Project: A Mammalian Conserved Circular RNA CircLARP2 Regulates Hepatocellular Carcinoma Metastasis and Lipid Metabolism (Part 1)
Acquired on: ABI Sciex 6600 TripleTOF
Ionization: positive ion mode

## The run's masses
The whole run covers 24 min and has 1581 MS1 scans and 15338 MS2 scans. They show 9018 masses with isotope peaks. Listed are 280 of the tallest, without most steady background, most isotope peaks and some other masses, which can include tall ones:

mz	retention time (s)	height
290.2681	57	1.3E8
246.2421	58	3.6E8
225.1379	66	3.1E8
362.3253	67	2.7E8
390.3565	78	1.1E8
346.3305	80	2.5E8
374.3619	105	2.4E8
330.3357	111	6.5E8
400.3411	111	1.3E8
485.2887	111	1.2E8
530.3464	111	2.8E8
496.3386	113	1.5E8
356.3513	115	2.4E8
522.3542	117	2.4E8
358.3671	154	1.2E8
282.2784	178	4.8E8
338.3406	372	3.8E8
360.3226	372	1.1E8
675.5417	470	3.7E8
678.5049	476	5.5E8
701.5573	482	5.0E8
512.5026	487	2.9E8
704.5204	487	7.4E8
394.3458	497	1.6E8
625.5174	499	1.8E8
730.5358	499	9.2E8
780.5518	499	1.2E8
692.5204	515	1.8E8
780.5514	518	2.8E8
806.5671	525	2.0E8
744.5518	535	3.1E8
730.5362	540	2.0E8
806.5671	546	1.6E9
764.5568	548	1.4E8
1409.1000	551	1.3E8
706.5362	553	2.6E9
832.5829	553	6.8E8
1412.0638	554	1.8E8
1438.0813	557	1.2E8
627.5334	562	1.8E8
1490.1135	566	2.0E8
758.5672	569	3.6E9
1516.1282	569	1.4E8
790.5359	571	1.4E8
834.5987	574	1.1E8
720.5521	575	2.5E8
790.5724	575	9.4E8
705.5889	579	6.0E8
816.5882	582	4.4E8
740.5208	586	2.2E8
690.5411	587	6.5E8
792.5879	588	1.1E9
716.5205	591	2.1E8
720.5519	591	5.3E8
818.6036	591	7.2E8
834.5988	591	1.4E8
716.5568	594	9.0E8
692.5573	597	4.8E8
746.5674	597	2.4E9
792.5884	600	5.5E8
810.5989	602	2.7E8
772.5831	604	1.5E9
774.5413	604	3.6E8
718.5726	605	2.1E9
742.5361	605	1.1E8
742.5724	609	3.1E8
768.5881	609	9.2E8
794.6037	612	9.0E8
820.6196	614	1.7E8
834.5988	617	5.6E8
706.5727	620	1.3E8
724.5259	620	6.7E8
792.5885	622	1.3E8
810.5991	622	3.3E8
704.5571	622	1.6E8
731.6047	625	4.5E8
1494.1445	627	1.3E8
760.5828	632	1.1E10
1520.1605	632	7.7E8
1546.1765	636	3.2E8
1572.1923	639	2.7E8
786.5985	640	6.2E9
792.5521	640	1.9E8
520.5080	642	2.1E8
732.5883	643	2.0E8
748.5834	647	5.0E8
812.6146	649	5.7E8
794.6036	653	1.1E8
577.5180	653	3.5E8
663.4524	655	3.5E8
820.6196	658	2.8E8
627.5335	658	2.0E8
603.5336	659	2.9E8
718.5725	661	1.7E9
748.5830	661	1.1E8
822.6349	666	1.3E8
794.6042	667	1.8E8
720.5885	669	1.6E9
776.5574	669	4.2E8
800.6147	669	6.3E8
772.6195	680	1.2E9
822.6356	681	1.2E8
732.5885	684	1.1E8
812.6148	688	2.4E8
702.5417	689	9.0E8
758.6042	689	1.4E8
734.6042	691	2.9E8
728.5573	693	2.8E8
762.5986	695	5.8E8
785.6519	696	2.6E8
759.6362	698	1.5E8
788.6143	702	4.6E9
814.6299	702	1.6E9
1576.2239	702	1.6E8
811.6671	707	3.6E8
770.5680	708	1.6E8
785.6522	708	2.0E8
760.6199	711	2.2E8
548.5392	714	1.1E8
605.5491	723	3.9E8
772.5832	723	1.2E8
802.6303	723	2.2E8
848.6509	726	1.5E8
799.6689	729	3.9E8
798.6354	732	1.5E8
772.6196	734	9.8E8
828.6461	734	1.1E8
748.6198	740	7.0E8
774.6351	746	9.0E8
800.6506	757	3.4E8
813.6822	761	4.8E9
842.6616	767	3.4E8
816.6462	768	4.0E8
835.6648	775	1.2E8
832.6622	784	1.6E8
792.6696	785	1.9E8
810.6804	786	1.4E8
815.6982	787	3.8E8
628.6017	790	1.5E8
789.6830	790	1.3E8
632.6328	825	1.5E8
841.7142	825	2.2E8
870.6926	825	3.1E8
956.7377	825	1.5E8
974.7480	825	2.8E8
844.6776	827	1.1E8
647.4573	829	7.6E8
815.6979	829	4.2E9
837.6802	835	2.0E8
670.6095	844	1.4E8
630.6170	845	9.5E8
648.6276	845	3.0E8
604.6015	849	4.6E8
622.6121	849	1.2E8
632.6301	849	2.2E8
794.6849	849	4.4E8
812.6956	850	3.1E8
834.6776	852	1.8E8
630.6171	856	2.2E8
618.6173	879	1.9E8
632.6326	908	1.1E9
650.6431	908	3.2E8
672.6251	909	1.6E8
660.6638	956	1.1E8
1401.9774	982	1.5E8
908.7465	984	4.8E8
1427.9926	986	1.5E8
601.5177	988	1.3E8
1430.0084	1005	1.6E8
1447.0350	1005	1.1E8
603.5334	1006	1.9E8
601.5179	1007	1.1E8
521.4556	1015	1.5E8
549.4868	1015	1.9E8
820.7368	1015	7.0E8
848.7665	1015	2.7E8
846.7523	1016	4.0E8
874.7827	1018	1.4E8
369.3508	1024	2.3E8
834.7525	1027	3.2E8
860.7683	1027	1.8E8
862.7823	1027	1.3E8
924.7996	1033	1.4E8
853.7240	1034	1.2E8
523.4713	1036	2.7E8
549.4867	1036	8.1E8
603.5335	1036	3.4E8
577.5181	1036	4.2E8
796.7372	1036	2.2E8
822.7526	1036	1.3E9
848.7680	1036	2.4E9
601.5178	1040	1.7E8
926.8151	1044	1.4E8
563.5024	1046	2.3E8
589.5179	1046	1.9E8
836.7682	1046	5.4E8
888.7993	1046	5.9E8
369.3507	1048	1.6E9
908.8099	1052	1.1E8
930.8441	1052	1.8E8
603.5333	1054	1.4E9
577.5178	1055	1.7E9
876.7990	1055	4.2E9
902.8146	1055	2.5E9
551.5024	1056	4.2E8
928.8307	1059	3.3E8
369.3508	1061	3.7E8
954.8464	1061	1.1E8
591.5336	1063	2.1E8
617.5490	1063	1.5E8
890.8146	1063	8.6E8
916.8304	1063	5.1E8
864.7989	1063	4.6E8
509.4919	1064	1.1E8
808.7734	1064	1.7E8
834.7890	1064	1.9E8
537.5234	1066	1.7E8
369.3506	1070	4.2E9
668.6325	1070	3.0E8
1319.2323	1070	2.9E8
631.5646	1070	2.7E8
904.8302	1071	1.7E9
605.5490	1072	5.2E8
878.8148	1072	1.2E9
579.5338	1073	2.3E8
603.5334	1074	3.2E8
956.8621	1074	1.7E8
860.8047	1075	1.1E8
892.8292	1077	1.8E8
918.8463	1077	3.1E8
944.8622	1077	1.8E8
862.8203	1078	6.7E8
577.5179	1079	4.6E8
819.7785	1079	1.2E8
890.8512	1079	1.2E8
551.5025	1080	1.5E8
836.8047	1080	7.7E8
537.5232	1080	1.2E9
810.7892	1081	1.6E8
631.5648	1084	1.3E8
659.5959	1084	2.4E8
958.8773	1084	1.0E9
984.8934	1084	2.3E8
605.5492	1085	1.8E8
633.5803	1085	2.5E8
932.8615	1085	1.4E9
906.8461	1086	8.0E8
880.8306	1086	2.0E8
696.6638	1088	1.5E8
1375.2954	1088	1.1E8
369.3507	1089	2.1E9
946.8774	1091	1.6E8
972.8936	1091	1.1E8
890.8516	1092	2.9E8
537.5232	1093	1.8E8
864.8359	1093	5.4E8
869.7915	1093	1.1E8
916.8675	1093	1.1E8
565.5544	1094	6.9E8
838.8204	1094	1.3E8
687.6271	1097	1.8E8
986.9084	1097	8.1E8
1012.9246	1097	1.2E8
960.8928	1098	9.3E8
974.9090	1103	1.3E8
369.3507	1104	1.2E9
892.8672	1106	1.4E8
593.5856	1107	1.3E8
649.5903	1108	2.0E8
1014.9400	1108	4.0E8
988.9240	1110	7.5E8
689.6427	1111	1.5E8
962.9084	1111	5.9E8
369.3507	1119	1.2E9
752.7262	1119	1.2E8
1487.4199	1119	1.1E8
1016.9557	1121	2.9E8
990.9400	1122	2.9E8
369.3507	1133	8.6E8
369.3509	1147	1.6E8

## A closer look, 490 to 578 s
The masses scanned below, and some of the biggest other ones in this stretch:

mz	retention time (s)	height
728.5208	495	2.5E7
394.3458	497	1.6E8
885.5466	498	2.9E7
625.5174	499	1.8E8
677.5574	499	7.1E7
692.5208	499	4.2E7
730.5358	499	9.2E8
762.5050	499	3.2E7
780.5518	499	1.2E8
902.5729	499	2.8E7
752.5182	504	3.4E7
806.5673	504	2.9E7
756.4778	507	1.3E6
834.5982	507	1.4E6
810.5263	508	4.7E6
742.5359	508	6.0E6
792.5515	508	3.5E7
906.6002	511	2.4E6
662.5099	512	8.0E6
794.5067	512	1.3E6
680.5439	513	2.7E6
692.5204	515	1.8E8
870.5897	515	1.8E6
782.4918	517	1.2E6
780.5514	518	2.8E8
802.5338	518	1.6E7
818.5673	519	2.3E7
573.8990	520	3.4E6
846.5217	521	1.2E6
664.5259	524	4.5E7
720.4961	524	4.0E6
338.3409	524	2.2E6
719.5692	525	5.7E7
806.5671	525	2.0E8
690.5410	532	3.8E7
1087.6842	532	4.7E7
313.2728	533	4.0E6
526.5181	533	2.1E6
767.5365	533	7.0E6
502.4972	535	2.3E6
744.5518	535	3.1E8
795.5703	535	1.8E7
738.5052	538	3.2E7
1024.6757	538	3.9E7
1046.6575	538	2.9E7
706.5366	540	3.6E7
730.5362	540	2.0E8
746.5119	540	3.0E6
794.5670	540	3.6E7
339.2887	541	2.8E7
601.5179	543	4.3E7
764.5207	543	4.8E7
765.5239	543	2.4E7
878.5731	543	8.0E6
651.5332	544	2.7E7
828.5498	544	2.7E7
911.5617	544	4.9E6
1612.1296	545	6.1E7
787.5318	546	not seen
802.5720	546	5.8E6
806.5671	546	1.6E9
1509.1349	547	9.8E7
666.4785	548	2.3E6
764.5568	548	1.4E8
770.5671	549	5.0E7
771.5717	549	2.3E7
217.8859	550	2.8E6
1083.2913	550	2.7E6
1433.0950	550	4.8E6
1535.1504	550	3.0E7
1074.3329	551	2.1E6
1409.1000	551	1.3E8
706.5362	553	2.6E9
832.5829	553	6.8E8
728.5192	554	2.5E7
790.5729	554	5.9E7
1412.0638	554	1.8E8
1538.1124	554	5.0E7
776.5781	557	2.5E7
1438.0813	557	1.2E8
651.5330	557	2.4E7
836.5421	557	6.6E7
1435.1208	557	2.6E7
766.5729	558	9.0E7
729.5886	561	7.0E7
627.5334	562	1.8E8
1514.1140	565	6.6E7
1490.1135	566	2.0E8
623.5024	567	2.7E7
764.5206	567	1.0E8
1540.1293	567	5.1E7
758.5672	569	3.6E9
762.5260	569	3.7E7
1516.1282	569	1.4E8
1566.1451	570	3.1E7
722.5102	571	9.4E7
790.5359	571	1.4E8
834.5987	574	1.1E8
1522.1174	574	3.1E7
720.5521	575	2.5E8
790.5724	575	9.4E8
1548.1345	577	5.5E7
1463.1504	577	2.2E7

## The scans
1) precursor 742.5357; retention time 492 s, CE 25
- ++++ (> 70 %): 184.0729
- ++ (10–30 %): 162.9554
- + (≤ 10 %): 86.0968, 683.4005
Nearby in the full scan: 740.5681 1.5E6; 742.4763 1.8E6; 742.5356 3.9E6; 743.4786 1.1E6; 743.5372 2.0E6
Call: Fragments: 184.0729 C5H15NO4P+, 86.0968 C5H12N+. Best ion formula, uncertain: C41H77NO8P+. Estimated probability 0.88. Likely class: Glycerophospholipids.

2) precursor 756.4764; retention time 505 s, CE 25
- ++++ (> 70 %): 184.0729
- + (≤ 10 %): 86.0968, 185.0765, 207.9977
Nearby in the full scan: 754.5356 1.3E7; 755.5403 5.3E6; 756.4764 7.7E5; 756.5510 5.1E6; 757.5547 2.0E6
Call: The ion is C38H72NNaO10P+. Estimated probability 0.98. Likely class: Glycerophospholipids. Another ion of the same compound would help confirm this.

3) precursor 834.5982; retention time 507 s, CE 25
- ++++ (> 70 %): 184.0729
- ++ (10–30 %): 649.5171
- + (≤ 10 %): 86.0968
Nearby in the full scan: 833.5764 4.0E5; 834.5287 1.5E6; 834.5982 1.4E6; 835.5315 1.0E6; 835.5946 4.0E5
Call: Lipid PC 40:6 (C48H84NO8P, [M+H]+); chains and positions are not fixed. Estimated probability 0.94.

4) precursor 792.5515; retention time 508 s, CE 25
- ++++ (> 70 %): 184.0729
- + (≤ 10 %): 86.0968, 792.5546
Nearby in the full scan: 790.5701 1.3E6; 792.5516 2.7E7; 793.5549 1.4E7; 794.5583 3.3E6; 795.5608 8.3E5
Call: Best ion formula, uncertain: C45H79NO8P+.

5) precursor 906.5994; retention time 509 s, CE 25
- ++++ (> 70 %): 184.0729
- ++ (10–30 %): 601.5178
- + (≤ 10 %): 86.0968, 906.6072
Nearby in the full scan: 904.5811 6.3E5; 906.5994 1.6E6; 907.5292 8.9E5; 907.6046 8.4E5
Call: Fragments: 601.5178 C39H69O4+, 184.0729 C5H15NO4P+, 86.0968 C5H12N+. [M+H]+ of PC 46:12, C54H84NO8P (rule-based lipid annotation).

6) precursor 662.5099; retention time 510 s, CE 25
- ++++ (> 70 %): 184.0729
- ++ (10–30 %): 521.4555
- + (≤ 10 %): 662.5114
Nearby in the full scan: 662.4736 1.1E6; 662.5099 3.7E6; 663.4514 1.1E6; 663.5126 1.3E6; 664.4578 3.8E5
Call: Assigned ions: 521.4555 C33H61O4+, 184.0729 C5H15NO4P+. Ion C36H73NO7P+, likely [M+H]+ of C36H72NO7P; structure open. Estimated probability 0.98. Likely class: Glycerophospholipids.

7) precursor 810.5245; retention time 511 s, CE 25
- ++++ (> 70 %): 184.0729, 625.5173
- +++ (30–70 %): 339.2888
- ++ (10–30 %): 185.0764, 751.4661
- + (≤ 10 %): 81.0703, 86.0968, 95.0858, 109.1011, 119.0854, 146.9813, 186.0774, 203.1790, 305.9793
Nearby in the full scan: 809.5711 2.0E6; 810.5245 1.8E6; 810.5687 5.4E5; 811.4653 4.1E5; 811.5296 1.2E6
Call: Assigned product ions: 339.2888 C21H39O3+, 203.1790 C15H23+, 184.0729 C5H15NO4P+, 95.0858 C7H11+, 86.0968 C5H12N+, 81.0703 C6H9+. Ion C44H77NO10P+, likely [M+H]+ of C44H76NO10P; structure open. Estimated probability 0.98. Likely class: Glycerophospholipids.

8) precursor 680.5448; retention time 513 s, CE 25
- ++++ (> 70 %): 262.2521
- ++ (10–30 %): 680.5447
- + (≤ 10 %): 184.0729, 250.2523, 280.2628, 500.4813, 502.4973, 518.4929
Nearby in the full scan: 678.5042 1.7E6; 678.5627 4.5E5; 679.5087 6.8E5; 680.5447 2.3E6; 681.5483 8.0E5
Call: Peaks explained: 280.2628 C18H34NO+, 250.2523 C17H32N+. The ion is C40H74NO7+.

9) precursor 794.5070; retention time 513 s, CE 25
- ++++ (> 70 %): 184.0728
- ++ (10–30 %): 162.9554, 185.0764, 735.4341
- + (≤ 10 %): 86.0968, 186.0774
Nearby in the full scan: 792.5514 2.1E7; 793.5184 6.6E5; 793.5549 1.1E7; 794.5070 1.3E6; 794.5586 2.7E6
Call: [M+K]+ of C42H78NO8P; a weak lead is PE-NMe(16:0/20:3(8Z,11Z,14Z)), CCCCCC=CCC=CCC=CCCCCCCC(=O)OC(COC(=O)CCCCCCCCCCCCCCC)COP(=O)(O)OCCNC or something close to it. Estimated probability 0.51. Likely class: Glycerophospholipids. Another ion of the same compound would help confirm this. The spectrum may be mixed.

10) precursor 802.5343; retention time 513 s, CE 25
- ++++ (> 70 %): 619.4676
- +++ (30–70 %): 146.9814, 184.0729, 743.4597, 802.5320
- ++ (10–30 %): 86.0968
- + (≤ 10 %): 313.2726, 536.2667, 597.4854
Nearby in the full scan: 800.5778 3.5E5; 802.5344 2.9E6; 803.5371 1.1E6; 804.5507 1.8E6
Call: Fragments: 619.4676 C32H69NaO7P+, 146.9814 C2H5NaO4P+. Ion C44H78NNaO8P+, likely [M+Na]+ of C44H78NO8P; structure open. Estimated probability 0.96. Likely class: Glycerophospholipids.

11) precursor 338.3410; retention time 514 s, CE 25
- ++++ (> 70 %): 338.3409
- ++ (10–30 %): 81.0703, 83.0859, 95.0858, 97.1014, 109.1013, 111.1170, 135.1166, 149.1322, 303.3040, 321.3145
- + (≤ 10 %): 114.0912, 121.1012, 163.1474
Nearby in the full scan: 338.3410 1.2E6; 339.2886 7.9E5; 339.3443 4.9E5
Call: Peaks explained: 321.3145 C22H41O+, 303.3040 C22H39+, 97.1014 C7H13+, 83.0859 C6H11+. Ion C22H44NO+, likely [M+H]+ of C22H43NO; structure open. Estimated probability 0.98. Likely class: Fatty Acyls.

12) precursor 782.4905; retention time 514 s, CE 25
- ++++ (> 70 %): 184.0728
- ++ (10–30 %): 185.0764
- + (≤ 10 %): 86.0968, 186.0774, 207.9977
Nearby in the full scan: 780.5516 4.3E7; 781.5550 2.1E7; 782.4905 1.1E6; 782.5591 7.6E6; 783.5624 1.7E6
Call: Best ion formula, uncertain: C40H74NNaO10P+. Another ion of the same compound would help confirm this. Estimated probability 0.76. The spectrum may be mixed.

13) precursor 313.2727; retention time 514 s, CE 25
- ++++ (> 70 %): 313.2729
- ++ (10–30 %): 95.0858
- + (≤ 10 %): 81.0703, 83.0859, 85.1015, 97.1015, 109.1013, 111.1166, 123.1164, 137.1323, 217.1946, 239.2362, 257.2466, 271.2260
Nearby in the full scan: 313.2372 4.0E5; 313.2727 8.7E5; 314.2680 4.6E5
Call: Fragment formulas: 109.1013 C8H13+, 95.0858 C7H11+, 85.1015 C6H13+. The ion is C19H37O3+. Possibly formed in the source. Estimated probability 1.00.

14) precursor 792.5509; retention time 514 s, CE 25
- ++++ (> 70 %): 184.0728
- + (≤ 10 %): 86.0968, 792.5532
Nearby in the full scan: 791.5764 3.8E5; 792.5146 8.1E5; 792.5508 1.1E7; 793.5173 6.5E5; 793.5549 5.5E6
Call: Best ion formula, uncertain: C45H79NO8P+.

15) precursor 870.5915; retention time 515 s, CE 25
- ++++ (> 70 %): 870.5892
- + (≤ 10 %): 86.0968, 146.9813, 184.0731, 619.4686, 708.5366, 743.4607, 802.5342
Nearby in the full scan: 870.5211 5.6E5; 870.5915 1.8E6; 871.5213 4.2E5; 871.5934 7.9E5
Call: The ion is C45H85NNaO13+. Another ion of the same compound would help confirm this.

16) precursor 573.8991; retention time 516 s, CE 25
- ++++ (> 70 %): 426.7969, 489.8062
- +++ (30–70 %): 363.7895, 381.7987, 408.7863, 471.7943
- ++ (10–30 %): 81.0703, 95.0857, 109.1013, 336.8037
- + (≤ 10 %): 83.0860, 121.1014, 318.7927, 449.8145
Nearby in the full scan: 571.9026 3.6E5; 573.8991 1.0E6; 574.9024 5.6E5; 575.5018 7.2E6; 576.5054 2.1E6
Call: Likely inorganic or metal-containing ion. Estimated probability 0.80.

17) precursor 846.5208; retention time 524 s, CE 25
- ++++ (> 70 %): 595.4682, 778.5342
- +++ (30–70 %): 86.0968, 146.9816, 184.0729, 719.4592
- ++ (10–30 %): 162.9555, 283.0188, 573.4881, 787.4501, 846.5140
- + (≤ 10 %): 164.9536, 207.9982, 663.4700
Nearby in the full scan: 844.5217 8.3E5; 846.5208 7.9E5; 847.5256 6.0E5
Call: Losses from the precursor: C3H9N to 787.4501. Fragments with one fitting formula: 86.0968 C5H12N+.

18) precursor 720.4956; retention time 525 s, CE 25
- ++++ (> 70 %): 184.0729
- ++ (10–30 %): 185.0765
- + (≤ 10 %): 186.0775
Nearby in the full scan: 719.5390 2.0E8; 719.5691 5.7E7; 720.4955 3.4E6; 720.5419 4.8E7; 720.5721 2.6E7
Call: Best ion formula, uncertain: C41H71NO7P+. Another ion of the same compound would help confirm this. Estimated probability 0.55. The spectrum may be mixed.

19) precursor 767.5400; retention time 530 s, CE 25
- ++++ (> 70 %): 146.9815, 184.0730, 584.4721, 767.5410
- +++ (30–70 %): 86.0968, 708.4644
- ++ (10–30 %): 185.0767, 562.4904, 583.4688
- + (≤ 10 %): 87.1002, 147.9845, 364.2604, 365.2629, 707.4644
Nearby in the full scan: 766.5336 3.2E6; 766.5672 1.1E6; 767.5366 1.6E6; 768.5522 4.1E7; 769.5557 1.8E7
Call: The ion is C41H78NNaO8P+. Estimated probability 0.94. Likely class: Glycerophospholipids. The selected precursor is its M+1 isotope peak.

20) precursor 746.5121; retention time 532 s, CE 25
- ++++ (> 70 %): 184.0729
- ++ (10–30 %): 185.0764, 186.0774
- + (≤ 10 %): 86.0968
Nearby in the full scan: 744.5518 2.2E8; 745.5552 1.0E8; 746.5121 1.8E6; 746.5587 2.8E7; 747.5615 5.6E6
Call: Best ion formula, uncertain: C43H73NO7P+. Another ion of the same compound would help confirm this. Estimated probability 0.51. The spectrum may be mixed.

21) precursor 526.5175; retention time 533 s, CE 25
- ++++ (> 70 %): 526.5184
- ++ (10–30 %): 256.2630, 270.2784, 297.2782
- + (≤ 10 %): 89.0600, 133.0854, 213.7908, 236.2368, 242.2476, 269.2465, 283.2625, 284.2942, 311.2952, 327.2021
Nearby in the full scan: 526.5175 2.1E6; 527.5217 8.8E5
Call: Peaks explained: 297.2782 C19H37O2+, 256.2630 C16H34NO+. Best ion formula, uncertain: C33H68NO3+. Estimated probability 0.77.

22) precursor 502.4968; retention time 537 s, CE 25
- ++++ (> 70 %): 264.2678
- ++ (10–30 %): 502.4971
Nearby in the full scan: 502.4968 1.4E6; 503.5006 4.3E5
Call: The ion is C34H64NO+. Possibly formed in the source.

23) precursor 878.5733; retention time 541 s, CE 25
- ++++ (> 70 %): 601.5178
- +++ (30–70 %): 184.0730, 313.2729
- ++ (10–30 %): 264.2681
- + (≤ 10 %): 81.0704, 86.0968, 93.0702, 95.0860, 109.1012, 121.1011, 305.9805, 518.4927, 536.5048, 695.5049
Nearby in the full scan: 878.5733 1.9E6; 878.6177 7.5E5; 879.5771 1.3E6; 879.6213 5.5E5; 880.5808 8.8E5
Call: The ion is C45H85NO13P+. Another ion of the same compound would help confirm this. Estimated probability 0.94.

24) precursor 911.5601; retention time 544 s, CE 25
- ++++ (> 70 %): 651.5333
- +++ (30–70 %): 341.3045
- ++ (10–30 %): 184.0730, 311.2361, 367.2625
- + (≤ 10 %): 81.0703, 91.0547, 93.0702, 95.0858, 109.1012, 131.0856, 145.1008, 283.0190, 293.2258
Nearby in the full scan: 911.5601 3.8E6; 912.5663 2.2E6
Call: Likely the lipid PI 40:6 (C49H83O13P, [M+H]+). This scan alone may not settle the call. Estimated probability 0.83.

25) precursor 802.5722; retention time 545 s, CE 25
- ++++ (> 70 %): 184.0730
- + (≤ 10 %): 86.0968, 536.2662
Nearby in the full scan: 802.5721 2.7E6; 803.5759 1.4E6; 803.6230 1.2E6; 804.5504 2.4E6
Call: Best ion formula, uncertain: C47H81NO7P+. Estimated probability 0.83. Likely class: Glycerophospholipids.

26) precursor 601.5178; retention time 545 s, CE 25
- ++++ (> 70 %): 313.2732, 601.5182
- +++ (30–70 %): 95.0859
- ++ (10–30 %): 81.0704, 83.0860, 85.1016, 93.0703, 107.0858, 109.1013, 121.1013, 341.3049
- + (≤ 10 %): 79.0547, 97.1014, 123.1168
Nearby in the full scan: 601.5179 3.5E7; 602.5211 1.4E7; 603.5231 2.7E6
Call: Fragments: 313.2732 C19H37O3+, 95.0859 C7H11+. Best ion formula, uncertain: C39H69O4+. Estimated probability 0.78.

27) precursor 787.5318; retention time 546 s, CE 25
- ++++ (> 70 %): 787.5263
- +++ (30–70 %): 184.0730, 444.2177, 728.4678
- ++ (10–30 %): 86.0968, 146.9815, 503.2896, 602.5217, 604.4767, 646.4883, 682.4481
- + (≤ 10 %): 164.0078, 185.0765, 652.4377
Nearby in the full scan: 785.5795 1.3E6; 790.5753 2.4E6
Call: Fragments with one fitting formula: 86.0968 C5H12N+.

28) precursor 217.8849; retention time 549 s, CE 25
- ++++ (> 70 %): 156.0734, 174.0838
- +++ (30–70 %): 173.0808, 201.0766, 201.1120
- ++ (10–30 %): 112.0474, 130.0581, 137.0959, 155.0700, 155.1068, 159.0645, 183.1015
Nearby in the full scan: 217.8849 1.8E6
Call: No annotation.

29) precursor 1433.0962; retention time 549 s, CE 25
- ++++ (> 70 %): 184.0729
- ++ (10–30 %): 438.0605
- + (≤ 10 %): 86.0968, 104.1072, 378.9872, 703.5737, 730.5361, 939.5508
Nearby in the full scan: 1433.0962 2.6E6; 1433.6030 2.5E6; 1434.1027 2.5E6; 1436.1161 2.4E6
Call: Fragments with one fitting formula: 104.1072 C5H14NO+, 86.0968 C5H12N+.

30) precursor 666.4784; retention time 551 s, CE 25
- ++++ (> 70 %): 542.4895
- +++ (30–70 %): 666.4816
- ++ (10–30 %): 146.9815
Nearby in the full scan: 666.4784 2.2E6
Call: Fragments: 542.4895 C34H65NNaO2+, 146.9815 C2H5NaO4P+. Ion C36H70NNaO6P+, likely [M+Na]+ of C36H70NO6P; structure open. Estimated probability 0.90.
Possible structures for C36H70NO6P [M+Na]+ (probability):
  CCCCCCCCCCCCCC=CC(O)C(COP1(=O)OCCO1)NC(=O)CCCCCCCCCCCCCCC (in silico) (0.21)
  not listed (0.79)

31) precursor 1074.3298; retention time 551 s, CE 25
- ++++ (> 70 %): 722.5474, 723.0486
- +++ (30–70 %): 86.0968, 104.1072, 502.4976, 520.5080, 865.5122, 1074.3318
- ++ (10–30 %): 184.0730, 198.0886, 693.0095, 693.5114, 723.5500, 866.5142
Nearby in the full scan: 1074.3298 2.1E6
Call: Fragments with one fitting formula: 104.1072 C5H14NO+, 86.0968 C5H12N+. Often a marker: 104.1072 (choline); isomers are possible.

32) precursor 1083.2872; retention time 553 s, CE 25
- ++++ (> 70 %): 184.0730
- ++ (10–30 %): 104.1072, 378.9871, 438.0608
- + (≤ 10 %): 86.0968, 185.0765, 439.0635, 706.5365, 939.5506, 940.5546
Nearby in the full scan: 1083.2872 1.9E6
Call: Fragments with one fitting formula: 104.1072 C5H14NO+, 86.0968 C5H12N+.

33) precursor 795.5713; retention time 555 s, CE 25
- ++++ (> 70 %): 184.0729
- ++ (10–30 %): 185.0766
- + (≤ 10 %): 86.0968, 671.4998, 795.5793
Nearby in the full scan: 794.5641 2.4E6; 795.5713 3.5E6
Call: Best ion formula, uncertain: C45H81NO8P+.

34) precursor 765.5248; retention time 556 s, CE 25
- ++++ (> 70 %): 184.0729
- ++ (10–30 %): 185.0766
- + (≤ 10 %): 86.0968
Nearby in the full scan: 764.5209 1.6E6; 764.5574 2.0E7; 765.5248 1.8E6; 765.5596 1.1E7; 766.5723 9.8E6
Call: Likely the lipid PE 38:6 (C43H74NO8P, [M+H]+). The selected precursor is its M+1 isotope peak. Estimated probability 0.84. The spectrum may be mixed.

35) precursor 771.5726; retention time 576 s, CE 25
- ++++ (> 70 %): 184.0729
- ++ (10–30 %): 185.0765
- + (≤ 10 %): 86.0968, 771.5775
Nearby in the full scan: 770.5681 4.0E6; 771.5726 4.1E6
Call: The ion is C43H81NO8P+. Estimated probability 0.97. Likely class: Glycerophospholipids. The selected precursor is its M+1 isotope peak.

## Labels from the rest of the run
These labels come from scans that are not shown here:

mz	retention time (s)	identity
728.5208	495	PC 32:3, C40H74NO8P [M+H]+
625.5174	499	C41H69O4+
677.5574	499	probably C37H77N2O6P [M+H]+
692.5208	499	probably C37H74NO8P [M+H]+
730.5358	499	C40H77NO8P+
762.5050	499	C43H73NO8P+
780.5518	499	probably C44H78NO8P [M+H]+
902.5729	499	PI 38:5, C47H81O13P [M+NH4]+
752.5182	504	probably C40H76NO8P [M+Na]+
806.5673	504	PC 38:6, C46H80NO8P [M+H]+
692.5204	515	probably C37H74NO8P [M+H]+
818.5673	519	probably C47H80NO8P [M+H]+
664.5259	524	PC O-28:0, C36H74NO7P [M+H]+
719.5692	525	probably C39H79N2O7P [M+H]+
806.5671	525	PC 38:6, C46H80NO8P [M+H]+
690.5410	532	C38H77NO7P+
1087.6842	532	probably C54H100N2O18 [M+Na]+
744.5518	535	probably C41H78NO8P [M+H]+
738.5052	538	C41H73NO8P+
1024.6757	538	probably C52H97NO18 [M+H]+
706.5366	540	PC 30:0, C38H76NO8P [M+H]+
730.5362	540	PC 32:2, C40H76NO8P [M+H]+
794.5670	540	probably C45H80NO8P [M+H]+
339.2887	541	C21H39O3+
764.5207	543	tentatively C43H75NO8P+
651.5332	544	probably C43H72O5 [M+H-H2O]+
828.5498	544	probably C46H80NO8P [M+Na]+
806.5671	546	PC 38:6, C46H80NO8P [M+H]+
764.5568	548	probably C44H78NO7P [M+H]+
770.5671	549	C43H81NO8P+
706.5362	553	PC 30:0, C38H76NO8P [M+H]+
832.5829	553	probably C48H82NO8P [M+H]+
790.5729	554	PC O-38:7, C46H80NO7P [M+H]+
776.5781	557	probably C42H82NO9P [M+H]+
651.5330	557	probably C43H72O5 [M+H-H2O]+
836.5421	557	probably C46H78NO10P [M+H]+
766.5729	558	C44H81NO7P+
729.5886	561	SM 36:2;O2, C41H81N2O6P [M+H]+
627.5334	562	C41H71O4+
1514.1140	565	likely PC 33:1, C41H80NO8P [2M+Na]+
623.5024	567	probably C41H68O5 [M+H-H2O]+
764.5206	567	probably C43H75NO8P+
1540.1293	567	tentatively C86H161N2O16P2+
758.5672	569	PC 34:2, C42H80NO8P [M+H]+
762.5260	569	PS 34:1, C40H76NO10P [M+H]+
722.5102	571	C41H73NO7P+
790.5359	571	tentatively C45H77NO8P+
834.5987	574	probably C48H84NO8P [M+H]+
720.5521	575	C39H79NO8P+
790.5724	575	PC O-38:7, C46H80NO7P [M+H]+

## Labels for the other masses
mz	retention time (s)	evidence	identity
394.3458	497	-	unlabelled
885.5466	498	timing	probably [M+H]+ of the molecule that gives 902.5729 (PI 38:5)
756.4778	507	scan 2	probably C38H72NNaO10P+
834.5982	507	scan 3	PC 40:6, C48H84NO8P [M+H]+
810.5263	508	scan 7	probably C44H76NO10P [M+H]+
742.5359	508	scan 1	tentatively C41H77NO8P+
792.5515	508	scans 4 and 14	tentatively C45H79NO8P+
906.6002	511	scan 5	PC 46:12, C54H84NO8P [M+H]+
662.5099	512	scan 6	probably C36H72NO7P [M+H]+
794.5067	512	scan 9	tentatively PE-NMe(16:0/20:3(8Z,11Z,14Z)) or an isomer, C42H78NO8P [M+K]+ (the spectrum may be mixed)
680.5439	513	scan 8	probably C40H74NO7+
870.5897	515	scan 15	probably C45H85NNaO13+
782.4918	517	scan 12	tentatively C40H74NNaO10P+ (the spectrum may be mixed)
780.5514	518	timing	probably [M+H]+ of the molecule that gives 802.5338 (C44H78NO8P)
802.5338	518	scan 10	probably C44H78NO8P [M+Na]+
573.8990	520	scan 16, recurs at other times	probably an inorganic or metal-containing ion (perhaps background, or a peak's tail)
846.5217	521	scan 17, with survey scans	probably an isotope peak of 844.5226
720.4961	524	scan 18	tentatively C41H71NO7P+ (the spectrum may be mixed)
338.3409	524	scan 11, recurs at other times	probably C22H43NO [M+H]+ (perhaps background, or a peak's tail)
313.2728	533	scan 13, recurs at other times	C19H37O3+ (perhaps background, or a peak's tail)
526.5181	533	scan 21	tentatively C33H68NO3+
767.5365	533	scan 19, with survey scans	probably an isotope peak of 766.5323
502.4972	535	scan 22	probably C34H64NO+
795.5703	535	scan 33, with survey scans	probably an isotope peak of 794.5670
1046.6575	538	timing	probably [M+Na]+ of the molecule that gives 1024.6757 (C52H97NO18)
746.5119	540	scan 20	tentatively C43H73NO7P+ (the spectrum may be mixed)
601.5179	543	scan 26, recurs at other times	tentatively C39H69O4+ (perhaps background, or a peak's tail)
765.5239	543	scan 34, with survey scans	probably an isotope peak of 764.5207
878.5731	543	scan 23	probably C45H85NO13P+
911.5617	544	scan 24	likely PI 40:6, C49H83O13P [M+H]+
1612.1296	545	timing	probably [2M+H]+ of the molecule that gives 806.5671 (PC 38:6)
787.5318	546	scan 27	unlabelled
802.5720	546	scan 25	tentatively C47H81NO7P+
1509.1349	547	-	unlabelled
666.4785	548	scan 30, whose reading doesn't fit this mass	unlabelled
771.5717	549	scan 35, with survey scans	probably an isotope peak of 770.5671
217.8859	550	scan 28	unlabelled
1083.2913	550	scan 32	unlabelled
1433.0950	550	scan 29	unlabelled
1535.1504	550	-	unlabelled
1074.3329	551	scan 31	unlabelled
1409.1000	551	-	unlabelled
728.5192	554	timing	probably [M+Na]+ of the molecule that gives 706.5362 (PC 30:0)
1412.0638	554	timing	probably [2M+H]+ of the molecule that gives 706.5362 (PC 30:0)
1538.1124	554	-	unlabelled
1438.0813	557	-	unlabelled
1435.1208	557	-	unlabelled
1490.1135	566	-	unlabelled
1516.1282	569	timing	probably [2M+H]+ of the molecule that gives 758.5672 (PC 34:2)
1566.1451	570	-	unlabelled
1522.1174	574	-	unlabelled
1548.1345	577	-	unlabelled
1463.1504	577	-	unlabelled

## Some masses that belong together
- At 499 s, 2 masses probably come from one molecule, PI 38:5 (C47H81O13P): 902.5729 [M+NH4]+ and 885.5466 [M+H]+.
- At 518 s, 2 masses probably come from one molecule, C44H78NO8P: 802.5338 [M+Na]+ and 780.5514 [M+H]+.
- At 538 s, 2 masses probably come from one molecule, C52H97NO18: 1024.6757 [M+H]+ and 1046.6575 [M+Na]+.
- At 546 s, 2 masses probably come from one molecule, PC 38:6 (C46H80NO8P): 806.5671 [M+H]+ and 1612.1296 [2M+H]+.
- At 553 s, 3 masses probably come from one molecule, PC 30:0 (C38H76NO8P): 706.5362 [M+H]+, 728.5192 [M+Na]+ and 1412.0638 [2M+H]+.
- At 569 s, 2 masses probably come from one molecule, PC 34:2 (C42H80NO8P): 758.5672 [M+H]+ and 1516.1282 [2M+H]+.